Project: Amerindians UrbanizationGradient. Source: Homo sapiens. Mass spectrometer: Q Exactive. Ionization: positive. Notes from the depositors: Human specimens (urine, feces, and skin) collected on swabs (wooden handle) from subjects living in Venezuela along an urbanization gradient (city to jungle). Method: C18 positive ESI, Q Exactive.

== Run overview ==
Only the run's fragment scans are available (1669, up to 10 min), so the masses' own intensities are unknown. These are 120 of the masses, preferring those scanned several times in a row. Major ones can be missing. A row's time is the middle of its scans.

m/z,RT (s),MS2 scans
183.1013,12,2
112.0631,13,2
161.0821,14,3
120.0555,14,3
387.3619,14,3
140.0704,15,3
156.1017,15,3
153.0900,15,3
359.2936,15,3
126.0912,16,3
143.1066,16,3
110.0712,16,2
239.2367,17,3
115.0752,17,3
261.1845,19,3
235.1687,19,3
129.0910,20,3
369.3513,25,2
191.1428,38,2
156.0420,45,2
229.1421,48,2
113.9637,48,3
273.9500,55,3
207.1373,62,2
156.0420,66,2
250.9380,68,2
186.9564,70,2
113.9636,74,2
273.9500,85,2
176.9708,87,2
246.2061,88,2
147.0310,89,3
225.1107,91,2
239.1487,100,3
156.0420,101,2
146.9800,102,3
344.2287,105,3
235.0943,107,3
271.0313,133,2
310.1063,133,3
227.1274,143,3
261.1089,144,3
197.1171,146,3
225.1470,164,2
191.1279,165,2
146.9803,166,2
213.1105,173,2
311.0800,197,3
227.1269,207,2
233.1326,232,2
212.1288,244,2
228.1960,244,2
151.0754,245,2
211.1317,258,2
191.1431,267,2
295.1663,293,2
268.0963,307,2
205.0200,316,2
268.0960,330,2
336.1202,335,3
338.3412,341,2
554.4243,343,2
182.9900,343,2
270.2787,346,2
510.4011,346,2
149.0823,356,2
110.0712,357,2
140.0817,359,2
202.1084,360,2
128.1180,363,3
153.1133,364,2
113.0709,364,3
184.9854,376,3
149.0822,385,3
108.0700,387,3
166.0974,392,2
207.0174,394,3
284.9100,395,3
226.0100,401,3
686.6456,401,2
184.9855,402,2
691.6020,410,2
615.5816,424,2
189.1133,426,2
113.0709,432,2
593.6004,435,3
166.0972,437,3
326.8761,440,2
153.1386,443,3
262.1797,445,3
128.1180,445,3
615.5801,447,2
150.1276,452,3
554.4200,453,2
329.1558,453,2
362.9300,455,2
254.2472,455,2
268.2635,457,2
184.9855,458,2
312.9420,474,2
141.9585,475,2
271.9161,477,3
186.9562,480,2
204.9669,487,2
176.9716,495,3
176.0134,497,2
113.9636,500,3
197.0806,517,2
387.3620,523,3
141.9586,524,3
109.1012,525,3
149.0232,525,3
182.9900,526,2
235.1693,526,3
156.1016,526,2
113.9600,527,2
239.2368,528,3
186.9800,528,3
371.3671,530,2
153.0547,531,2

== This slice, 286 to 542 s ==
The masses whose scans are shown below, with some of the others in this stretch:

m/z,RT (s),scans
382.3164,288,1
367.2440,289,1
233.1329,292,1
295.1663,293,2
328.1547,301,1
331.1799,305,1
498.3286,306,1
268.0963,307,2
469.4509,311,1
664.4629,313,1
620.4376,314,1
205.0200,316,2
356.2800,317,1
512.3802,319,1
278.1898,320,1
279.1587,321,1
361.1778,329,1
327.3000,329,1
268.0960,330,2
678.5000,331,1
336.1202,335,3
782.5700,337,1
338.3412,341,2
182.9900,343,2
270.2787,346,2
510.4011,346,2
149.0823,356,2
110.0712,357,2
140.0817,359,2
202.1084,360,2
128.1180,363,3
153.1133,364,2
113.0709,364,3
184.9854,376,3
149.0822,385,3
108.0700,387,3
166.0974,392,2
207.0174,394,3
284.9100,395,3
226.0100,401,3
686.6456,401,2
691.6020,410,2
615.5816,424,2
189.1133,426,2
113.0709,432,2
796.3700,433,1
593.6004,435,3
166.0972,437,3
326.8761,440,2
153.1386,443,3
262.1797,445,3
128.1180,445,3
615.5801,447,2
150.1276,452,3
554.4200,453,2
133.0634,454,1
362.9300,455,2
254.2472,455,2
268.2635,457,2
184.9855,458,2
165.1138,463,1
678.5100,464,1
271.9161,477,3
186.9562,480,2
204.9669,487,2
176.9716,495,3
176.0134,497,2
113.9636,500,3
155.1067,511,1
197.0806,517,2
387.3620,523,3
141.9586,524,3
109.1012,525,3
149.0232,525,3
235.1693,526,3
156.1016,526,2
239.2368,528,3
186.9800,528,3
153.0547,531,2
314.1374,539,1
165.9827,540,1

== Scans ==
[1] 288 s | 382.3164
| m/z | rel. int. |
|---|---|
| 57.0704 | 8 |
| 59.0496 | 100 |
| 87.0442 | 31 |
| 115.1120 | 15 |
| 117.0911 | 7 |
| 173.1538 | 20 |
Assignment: Likely formula C19H40O6 ([M+NH4]+, ion C19H44NO6+). Estimated probability 0.96. Class: Organooxygen compounds.
Peaks: 57.0704: C4H9+; 59.0496: C3H7O+; 87.0442: C4H7O2+; 115.1120: C7H15O+; 117.0911: C6H13O2+; 173.1538: C10H21O2+
Structure candidates for C19H40O6 [M+NH4]+, most likely first: 5,8,11,14-tetramethyl-4,7,10,13,16-pentaoxaicosan-2-ol, CCCCOCC(C)OCC(C)OCC(C)OCC(C)OCC(C)O 0.21; CCCCOC(C)COC(C)COC(C)COC(C)COC(C)CO 0.10; CC(C)COC(C)COC(C)COC(C)COC(C)COC(C)CO 0.06; something else 0.63

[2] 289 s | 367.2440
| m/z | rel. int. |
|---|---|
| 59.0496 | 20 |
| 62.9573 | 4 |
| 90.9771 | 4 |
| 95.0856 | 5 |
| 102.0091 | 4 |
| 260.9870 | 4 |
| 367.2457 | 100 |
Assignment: Best ion formula, uncertain: C19H36NaO5+. This ion alone may not settle the call. Estimated probability 0.66.
Peaks: 59.0496: C3H7O+; 95.0856: C7H11+; 367.2457: C19H36NaO5+ precursor

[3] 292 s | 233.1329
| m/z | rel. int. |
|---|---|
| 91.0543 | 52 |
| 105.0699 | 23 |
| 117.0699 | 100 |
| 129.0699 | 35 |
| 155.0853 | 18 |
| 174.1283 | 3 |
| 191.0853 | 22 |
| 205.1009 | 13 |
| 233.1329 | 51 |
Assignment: Ion formula C18H17+; adduct and structure open. Estimated probability 1.00.
Peaks: 91.0543: C7H7+; 105.0699: C8H9+; 117.0699: C9H9+; 129.0699: C10H9+; 155.0853: C12H11+ (loss of C6H6); 191.0853: C15H11+ (loss of C3H6); 205.1009: C16H13+ (loss of C2H4); 233.1329: C18H17+ precursor

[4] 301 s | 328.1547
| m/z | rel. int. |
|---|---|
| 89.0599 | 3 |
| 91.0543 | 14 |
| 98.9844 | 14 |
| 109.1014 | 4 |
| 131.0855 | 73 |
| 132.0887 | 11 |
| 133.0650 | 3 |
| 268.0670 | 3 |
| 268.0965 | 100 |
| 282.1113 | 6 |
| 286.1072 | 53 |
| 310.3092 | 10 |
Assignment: Likely formula C19H21NO4 ([M+H]+, ion C19H22NO4+). Estimated probability 0.74.
Peaks: 91.0543: C7H7+; 131.0855: C10H11+; 268.0965: C16H14NO3+ (loss of C3H8O); 282.1113: C17H16NO3+ (loss of C2H6O); 286.1072: C16H16NO4+ (loss of C3H6)

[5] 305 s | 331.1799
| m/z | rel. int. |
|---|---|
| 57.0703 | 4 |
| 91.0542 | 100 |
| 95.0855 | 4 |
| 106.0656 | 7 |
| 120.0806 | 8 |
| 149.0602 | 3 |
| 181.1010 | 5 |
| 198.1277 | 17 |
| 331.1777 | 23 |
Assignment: Likely formula C22H22N2O ([M+H]+, ion C22H23N2O+). Estimated probability 0.96.
Peaks: 57.0703: C4H9+; 91.0542: C7H7+; 95.0855: C7H11+; 106.0656: C7H8N+; 120.0806: C8H10N+; 181.1010: C14H13+; 198.1277: C14H16N+; 331.1777: C22H23N2O+ precursor

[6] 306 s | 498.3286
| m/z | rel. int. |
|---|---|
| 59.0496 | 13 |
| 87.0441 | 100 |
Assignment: Likely formula C23H44O10 ([M+NH4]+, ion C23H48NO10+). Estimated probability 0.81.
Peaks: 59.0496: C3H7O+; 87.0441: C4H7O2+
Structure candidates for C23H44O10 [M+NH4]+, most likely first: CC(COC(C)COC(C)COC(C)COC(C)COC(C)COC(C)COC=O)OC=O (in silico) 0.17; something else 0.83

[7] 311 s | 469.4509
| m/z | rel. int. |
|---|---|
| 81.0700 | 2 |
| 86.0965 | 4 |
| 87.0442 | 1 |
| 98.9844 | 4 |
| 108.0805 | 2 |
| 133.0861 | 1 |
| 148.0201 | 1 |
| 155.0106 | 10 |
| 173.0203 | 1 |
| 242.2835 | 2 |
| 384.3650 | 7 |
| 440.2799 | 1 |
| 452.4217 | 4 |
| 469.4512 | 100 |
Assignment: Fragments with one fitting formula: 133.0861 C6H13O3+, 108.0805 C7H10N+, 87.0442 C4H7O2+, 86.0965 C5H12N+, 81.0700 C6H9+. Often a marker: 86.0965 (leucine or isoleucine immonium); isomers are possible. No formula scored well. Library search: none.

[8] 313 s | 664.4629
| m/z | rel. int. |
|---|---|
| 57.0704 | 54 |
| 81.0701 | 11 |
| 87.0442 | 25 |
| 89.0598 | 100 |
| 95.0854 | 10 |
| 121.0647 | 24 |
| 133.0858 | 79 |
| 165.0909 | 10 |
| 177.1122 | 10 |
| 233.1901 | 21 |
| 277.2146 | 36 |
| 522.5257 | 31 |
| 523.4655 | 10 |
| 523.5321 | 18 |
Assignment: Likely formula C34H62O11 ([M+NH4]+, ion C34H66NO11+). Estimated probability 0.94.
Peaks: 57.0704: C4H9+; 81.0701: C6H9+; 87.0442: C4H7O2+; 89.0598: C4H9O2+; 95.0854: C7H11+; 121.0647: C8H9O+; 133.0858: C6H13O3+; 165.0909: C10H13O2+; 177.1122: C8H17O4+; 233.1901: C16H25O+
Structure candidates for C34H62O11 [M+NH4]+, most likely first: Oxtoxynol-10, CC(C)(C)CC(C)(C)c1ccc(OCCOCCOCCOCCOCCOCCOCCOCCOCCOCCO)cc1 0.48; CCCCCCCCc1ccc(OCCOCCOCCOCCOCCOCCOCCOCCOCCOCCO)cc1 0.10; something else 0.42

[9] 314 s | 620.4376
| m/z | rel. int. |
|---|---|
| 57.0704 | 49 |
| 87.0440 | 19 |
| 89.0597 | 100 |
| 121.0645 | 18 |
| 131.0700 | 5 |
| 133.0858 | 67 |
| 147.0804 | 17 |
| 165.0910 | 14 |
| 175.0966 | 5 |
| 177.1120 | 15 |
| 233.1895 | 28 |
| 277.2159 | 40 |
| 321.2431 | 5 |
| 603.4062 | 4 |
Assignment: Level 3: related to the [M+NH4]+ ion of Nonoxynol-9, CCCCCCCCCc1ccc(OCCOCCOCCOCCOCCOCCOCCOCCOCCO)cc1, with -CH2 (-14.0157 Da). Likely C32H58O10, observed as [M+NH4]+. Likely change: one CH2 fewer (demethylated form or lower homolog). The formula is firmer than the structure.
Peaks: 57.0704: C4H9+; 87.0440: C4H7O2+; 89.0597: C4H9O2+; 121.0645: C8H9O+; 131.0700: C6H11O3+; 133.0858: C6H13O3+; 147.0804: C10H11O+; 165.0910: C10H13O2+; 175.0966: C8H15O4+; 177.1120: C8H17O4+; 233.1895: C16H25O+; 277.2159: C18H29O2+; 321.2431: C20H33O3+

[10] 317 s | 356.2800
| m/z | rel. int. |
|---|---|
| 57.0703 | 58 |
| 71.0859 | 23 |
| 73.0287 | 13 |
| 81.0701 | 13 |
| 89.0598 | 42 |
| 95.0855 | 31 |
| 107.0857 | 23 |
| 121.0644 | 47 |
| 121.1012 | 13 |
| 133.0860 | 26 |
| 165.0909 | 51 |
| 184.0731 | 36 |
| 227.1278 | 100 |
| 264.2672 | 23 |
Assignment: Tentative formulas, best first: C20H38NO4+ 0.77. Assuming C20H38NO4+: fragments: 264.2672 C18H34N+, 227.1278 C12H19O4+, 165.0909 C10H13O2+, 121.1012 C9H13+, 121.0644 C8H9O+, 107.0857 C8H11+, 95.0855 C7H11+, 81.0701 C6H9+, 73.0287 C3H5O2+, 71.0859 C5H11+, 57.0703 C4H9+. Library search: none.

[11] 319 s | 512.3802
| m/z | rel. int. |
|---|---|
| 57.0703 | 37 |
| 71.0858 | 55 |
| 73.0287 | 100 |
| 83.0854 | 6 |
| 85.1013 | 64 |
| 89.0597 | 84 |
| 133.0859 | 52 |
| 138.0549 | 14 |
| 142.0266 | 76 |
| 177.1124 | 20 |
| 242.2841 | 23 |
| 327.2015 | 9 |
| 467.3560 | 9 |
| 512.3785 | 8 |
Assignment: Ion formula C25H54NO9+; adduct and structure open. Estimated probability 0.91.
Peaks: 57.0703: C4H9+; 71.0858: C5H11+; 73.0287: C3H5O2+; 83.0854: C6H11+; 85.1013: C6H13+; 89.0597: C4H9O2+; 133.0859: C6H13O3+; 142.0266: C6H6O4+•; 177.1124: C8H17O4+; 242.2841: C16H36N+; 327.2015: C14H31O8+; 467.3560: C24H51O8+ (loss of CH3NO); 512.3785: C25H54NO9+ precursor

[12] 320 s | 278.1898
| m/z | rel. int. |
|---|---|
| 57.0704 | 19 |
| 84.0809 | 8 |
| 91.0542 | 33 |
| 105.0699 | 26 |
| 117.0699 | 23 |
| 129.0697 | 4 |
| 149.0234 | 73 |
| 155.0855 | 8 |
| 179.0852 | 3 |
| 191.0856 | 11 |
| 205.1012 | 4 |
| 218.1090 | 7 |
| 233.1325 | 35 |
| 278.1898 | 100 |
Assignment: Ion formula C20H24N+; adduct and structure open. Estimated probability 1.00. Class: Dibenzocycloheptenes.
Peaks: 57.0704: C4H9+; 84.0809: C5H10N+; 91.0542: C7H7+; 105.0699: C8H9+; 117.0699: C9H9+; 129.0697: C10H9+; 155.0855: C12H11+; 179.0852: C14H11+ (loss of C6H13N); 191.0856: C15H11+ (loss of C5H13N); 205.1012: C16H13+ (loss of C4H11N); 233.1325: C18H17+ (loss of C2H7N); 278.1898: C20H24N+ precursor

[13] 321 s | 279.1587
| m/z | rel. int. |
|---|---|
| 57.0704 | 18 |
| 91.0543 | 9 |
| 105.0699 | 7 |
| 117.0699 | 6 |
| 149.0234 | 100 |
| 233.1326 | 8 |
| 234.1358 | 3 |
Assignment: Likely formula C16H22O4 ([M+H]+, ion C16H23O4+). Estimated probability 0.86. Class: Benzene and substituted derivatives.
Peaks: 57.0704: C4H9+; 91.0543: C7H7+; 105.0699: C8H9+; 117.0699: C9H9+; 149.0234: C8H5O3+
Structure candidates for C16H22O4 [M+H]+, most likely first: O=C1CCC2(CC1)OOC1(O2)C2CC3CC(C2)CC1C3 0.25; Diisobutyl phthalate, CC(C)COC(=O)c1ccccc1C(=O)OCC(C)C 0.12; Dibutyl phthalate, CCCCOC(=O)c1ccccc1C(=O)OCCCC 0.09; something else 0.54

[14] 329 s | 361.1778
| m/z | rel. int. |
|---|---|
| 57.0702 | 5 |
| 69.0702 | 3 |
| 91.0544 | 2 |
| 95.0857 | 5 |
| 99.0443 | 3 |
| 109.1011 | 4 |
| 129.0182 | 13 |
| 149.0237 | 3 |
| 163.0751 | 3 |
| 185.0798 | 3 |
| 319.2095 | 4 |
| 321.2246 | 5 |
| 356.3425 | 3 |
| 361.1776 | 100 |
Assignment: Best ion formula, uncertain: C22H26NaO3+. This ion alone may not settle the call.

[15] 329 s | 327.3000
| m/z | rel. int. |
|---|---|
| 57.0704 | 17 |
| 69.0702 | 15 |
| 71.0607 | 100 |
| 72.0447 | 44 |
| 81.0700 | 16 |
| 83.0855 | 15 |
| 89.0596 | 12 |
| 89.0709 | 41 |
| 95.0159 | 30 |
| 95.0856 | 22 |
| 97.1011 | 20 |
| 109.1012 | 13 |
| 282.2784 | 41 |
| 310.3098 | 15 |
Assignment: Likely formula C19H38N2O2 ([M+H]+, ion C19H39N2O2+). Estimated probability 0.82.
Peaks: 57.0704: C4H9+; 69.0702: C5H9+; 71.0607: C3H7N2+; 72.0447: C3H6NO+; 81.0700: C6H9+; 83.0855: C6H11+; 89.0709: C3H9N2O+; 95.0856: C7H11+; 97.1011: C7H13+; 109.1012: C8H13+; 282.2784: C18H36NO+ (loss of CH3NO)

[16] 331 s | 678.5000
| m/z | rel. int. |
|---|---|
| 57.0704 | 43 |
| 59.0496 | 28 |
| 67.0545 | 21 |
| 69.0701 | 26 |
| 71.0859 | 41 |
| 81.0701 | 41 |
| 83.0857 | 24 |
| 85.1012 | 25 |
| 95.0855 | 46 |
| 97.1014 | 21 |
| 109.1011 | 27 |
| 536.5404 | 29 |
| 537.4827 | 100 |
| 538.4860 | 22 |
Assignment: Neutral losses: C2H8NO4P to 537.4827. Fragments with one fitting formula: 109.1011 C8H13+, 97.1014 C7H13+, 95.0855 C7H11+, 85.1012 C6H13+, 83.0857 C6H11+, 81.0701 C6H9+, 71.0859 C5H11+, 69.0701 C5H9+, 67.0545 C5H7+, 59.0496 C3H7O+, 57.0704 C4H9+. Tentative formulas, best first: C36H74NO6P2+ 0.15. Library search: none.

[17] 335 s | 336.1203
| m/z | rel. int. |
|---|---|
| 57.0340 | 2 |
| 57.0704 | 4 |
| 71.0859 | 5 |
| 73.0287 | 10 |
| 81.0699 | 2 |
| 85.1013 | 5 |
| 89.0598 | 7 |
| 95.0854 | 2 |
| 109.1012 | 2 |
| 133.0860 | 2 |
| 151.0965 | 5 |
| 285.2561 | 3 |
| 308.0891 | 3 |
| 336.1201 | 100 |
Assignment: Likely formula C18H19NO4 ([M+Na]+, ion C18H19NNaO4+). Estimated probability 0.76.
Peaks: 57.0340: C3H5O+; 57.0704: C4H9+; 71.0859: C5H11+; 73.0287: C3H5O2+; 81.0699: C6H9+; 85.1013: C6H13+; 95.0854: C7H11+; 109.1012: C8H13+; 308.0891: C16H15NNaO4+ (loss of C2H4); 336.1201: C18H19NNaO4+ precursor
Structure candidates for C18H19NO4 [M+Na]+, most likely first: Coumarin 314, CCOC(=O)c1cc2cc3c4c(c2oc1=O)CCCN4CCC3 0.18; something else 0.82

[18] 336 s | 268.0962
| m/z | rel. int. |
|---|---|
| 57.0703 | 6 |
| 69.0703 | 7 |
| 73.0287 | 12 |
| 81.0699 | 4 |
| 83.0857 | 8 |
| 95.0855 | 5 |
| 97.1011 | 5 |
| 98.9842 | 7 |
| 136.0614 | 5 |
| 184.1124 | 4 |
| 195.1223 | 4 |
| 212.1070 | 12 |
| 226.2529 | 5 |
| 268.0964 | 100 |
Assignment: Best ion formula, uncertain: C16H14NO3+. This scan alone may not settle the call.

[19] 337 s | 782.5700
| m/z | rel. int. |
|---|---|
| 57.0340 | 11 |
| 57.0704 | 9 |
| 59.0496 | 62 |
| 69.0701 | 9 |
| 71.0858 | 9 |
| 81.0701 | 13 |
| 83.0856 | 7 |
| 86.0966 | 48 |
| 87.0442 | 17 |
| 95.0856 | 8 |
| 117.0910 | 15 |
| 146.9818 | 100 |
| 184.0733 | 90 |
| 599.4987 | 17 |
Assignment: Best ion formula, uncertain: C42H82NNaO8P+. Estimated probability 0.58.
Peaks: 57.0340: C3H5O+; 57.0704: C4H9+; 59.0496: C3H7O+; 69.0701: C5H9+; 71.0858: C5H11+; 81.0701: C6H9+; 83.0856: C6H11+; 86.0966: C5H12N+; 87.0442: C4H7O2+; 95.0856: C7H11+; 117.0910: C6H13O2+; 146.9818: C2H5NaO4P+

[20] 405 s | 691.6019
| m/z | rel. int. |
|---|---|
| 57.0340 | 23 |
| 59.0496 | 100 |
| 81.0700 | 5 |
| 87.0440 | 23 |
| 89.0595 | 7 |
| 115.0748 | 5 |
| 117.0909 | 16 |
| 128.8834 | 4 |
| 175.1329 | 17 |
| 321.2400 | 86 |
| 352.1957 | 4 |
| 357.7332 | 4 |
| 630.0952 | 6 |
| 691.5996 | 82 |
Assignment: Best ion formula, uncertain: C45H80NaO3+. Estimated probability 0.66.
Peaks: 57.0340: C3H5O+; 59.0496: C3H7O+; 81.0700: C6H9+; 87.0440: C4H7O2+; 115.0748: C6H11O2+; 117.0909: C6H13O2+; 175.1329: C9H19O3+; 321.2400: C18H34NaO3+; 691.5996: C45H80NaO3+ precursor
Structure candidates for C45H80O3 [M+Na]+, most likely first: CCCCCCC(O)CC=CCCCCCCCC(=O)OC1CCC2(C)C(CCC3C2CCC2(C)C(C(C)CCCC(C)C)CCC32)C1 (in silico) 0.13; something else 0.87

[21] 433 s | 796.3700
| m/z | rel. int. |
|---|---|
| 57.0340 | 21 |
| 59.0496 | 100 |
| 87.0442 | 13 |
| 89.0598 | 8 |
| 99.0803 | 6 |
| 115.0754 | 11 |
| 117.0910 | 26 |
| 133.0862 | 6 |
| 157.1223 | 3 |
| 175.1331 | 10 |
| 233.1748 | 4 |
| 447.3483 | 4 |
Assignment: Fragments with one fitting formula: 133.0862 C6H13O3+, 89.0598 C4H9O2+, 87.0442 C4H7O2+, 59.0496 C3H7O+, 57.0340 C3H5O+. No formula scored well. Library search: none.

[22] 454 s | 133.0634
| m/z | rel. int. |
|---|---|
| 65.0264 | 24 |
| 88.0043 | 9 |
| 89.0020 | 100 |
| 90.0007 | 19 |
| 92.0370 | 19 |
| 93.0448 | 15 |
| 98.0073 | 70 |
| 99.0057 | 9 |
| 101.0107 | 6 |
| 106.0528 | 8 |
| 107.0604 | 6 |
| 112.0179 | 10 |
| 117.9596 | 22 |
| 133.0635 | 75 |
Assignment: Fragments with one fitting formula: 93.0448 C5H5N2+. No formula scored well. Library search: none.

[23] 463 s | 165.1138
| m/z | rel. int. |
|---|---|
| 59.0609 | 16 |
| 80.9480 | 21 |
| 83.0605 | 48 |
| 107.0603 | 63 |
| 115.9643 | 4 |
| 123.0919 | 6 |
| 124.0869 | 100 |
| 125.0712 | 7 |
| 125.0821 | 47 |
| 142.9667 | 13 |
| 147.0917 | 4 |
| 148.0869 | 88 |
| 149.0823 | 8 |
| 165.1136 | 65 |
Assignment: Ion formula C8H13N4+; adduct and structure open. Estimated probability 1.00.
Peaks: 59.0609: C2H7N2+; 83.0605: C4H7N2+ (loss of C4H6N2); 107.0603: C6H7N2+ (loss of C2H6N2); 123.0919: C7H11N2+ (loss of CH2N2); 124.0869: C6H10N3+ (loss of C2H3N); 125.0821: C5H9N4+ (loss of C3H4); 148.0869: C8H10N3+ (loss of NH3); 149.0823: C7H9N4+ (loss of CH4); 165.1136: C8H13N4+ precursor

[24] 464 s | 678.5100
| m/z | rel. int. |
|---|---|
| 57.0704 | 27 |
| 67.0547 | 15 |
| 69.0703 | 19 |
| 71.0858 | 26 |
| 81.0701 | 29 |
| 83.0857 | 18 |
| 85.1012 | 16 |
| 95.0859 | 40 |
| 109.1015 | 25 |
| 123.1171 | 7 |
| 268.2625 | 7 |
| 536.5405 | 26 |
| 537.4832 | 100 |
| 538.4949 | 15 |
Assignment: Ion formula C36H73NO8P+; adduct and structure open. Estimated probability 1.00. Class: Glycerophospholipids.
Peaks: 57.0704: C4H9+; 67.0547: C5H7+; 69.0703: C5H9+; 71.0858: C5H11+; 81.0701: C6H9+; 83.0857: C6H11+; 85.1012: C6H13+; 95.0859: C7H11+; 109.1015: C8H13+; 123.1171: C9H15+; 268.2625: C17H34NO+; 536.5405: C35H70NO2+

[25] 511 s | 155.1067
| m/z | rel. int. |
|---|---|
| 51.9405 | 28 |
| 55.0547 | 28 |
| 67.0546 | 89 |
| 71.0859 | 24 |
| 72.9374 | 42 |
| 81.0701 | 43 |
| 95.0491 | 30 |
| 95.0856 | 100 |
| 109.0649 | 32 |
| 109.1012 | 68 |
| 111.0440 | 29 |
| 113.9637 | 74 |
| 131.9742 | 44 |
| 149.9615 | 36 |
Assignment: Likely formula C9H14O2 ([M+H]+, ion C9H15O2+). Estimated probability 0.93.
Peaks: 55.0547: C4H7+; 67.0546: C5H7+ (loss of C4H8O2); 71.0859: C5H11+ (loss of C4H4O2); 81.0701: C6H9+ (loss of C3H6O2); 95.0491: C6H7O+ (loss of C3H8O); 95.0856: C7H11+ (loss of C2H4O2); 109.0649: C7H9O+ (loss of C2H6O); 109.1012: C8H13+ (loss of CH2O2); 111.0440: C6H7O2+ (loss of C3H8)

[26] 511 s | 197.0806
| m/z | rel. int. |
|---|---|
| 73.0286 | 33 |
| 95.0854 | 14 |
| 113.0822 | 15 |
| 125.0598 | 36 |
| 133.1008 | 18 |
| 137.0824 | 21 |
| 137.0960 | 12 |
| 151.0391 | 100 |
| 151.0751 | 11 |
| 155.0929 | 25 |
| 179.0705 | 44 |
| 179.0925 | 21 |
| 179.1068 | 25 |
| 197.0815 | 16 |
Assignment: Ion formula C10H13O4+; adduct and structure open. Estimated probability 0.99.
Peaks: 73.0286: C3H5O2+; 95.0854: C7H11+; 125.0598: C7H9O2+ (loss of C3H4O2); 151.0391: C8H7O3+ (loss of C2H6O); 151.0751: C9H11O2+ (loss of CH2O2); 179.0705: C10H11O3+ (loss of H2O); 197.0815: C10H13O4+ precursor

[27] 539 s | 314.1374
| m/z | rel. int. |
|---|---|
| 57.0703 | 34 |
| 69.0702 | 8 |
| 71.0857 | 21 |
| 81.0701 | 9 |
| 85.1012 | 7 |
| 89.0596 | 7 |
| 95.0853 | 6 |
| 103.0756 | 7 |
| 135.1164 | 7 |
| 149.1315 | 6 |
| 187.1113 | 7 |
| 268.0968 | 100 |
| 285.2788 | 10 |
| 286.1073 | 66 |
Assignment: Tentatively Coumarin 314, CCOC(=O)c1cc2cc3c4c(c2oc1=O)CCCN4CCC3 or a related isomer (C18H19NO4, [M+H]+). Estimated probability 0.68.
Peaks: 57.0703: C4H9+; 69.0702: C5H9+; 71.0857: C5H11+; 81.0701: C6H9+; 85.1012: C6H13+; 95.0853: C7H11+; 103.0756: C5H11O2+; 135.1164: C10H15+; 187.1113: C13H15O+; 268.0968: C16H14NO3+ (loss of C2H6O); 286.1073: C16H16NO4+ (loss of C2H4)
Structure candidates for C18H19NO4 [M+H]+, most likely first: Coumarin 314, CCOC(=O)c1cc2cc3c4c(c2oc1=O)CCCN4CCC3 0.38; something else 0.62

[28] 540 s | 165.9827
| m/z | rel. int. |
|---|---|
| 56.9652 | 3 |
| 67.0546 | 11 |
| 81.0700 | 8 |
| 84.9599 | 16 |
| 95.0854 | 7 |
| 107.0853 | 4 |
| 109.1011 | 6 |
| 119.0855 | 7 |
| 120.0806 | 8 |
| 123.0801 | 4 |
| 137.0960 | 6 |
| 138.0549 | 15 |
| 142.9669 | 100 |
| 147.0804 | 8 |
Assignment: Reads as inorganic or metal-containing ion. This scan alone may not settle the call. Estimated probability 0.78.

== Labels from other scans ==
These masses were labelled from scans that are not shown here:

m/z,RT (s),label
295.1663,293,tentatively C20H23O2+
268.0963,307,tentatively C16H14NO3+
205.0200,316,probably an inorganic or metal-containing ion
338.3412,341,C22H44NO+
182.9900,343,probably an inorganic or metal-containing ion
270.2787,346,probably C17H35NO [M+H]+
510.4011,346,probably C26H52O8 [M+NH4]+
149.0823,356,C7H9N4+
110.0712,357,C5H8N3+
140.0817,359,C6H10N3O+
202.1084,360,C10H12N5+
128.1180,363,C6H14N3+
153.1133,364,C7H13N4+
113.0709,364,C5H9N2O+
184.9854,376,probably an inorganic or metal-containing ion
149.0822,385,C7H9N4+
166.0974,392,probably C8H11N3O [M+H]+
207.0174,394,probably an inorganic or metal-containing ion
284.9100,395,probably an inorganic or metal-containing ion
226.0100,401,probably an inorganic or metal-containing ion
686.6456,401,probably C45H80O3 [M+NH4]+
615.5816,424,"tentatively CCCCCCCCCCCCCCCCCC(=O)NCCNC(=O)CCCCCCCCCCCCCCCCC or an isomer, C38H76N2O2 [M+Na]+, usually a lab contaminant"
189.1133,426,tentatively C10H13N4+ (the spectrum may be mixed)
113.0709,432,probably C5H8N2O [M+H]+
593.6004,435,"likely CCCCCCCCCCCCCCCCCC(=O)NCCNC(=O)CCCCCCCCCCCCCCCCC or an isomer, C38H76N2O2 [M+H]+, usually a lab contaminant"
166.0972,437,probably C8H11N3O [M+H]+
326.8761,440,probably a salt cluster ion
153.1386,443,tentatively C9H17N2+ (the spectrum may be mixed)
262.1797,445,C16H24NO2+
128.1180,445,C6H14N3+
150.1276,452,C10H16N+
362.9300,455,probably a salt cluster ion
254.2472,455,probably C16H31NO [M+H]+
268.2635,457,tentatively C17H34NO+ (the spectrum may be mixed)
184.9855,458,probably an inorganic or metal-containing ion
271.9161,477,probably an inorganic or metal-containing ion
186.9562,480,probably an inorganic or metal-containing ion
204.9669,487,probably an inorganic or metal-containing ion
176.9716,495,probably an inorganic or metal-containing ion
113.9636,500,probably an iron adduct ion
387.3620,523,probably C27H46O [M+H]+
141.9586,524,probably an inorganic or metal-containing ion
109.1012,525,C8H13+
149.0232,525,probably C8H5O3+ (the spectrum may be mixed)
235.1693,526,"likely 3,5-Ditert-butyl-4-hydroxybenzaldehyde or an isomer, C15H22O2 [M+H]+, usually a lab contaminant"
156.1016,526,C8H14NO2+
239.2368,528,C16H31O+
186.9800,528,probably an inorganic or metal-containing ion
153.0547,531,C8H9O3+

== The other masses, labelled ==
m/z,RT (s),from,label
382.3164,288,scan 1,probably C19H40O6 [M+NH4]+
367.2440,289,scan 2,tentatively C19H36NaO5+
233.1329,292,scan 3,C18H17+
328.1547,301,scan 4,probably C19H21NO4 [M+H]+
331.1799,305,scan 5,probably C22H22N2O [M+H]+
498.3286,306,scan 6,probably C23H44O10 [M+NH4]+
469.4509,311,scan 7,unassigned
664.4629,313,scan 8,"probably C34H62O11 [M+NH4]+, in a PEG-type series, so probably a contaminant"
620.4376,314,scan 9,"probably C32H58O10 [M+NH4]+, in a PEG-type series, so probably a contaminant"
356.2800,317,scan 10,unassigned
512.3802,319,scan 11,C25H54NO9+
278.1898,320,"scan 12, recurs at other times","C20H24N+ (perhaps background, or a peak's tail)"
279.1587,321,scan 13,probably C16H22O4 [M+H]+
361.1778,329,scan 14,tentatively C22H26NaO3+
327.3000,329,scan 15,probably C19H38N2O2 [M+H]+
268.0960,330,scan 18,tentatively C16H14NO3+
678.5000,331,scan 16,unassigned
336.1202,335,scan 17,probably C18H19NO4 [M+Na]+
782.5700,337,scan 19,tentatively C42H82NNaO8P+
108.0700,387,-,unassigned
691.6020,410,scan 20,tentatively C45H80NaO3+
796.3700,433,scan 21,unassigned
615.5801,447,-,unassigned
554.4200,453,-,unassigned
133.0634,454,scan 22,unassigned
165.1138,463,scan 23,C8H13N4+
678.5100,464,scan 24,C36H73NO8P+
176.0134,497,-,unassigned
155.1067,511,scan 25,probably C9H14O2 [M+H]+
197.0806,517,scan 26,C10H13O4+
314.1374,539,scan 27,"tentatively Coumarin 314 or an isomer, C18H19NO4 [M+H]+, usually a lab contaminant"
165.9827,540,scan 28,probably an inorganic or metal-containing ion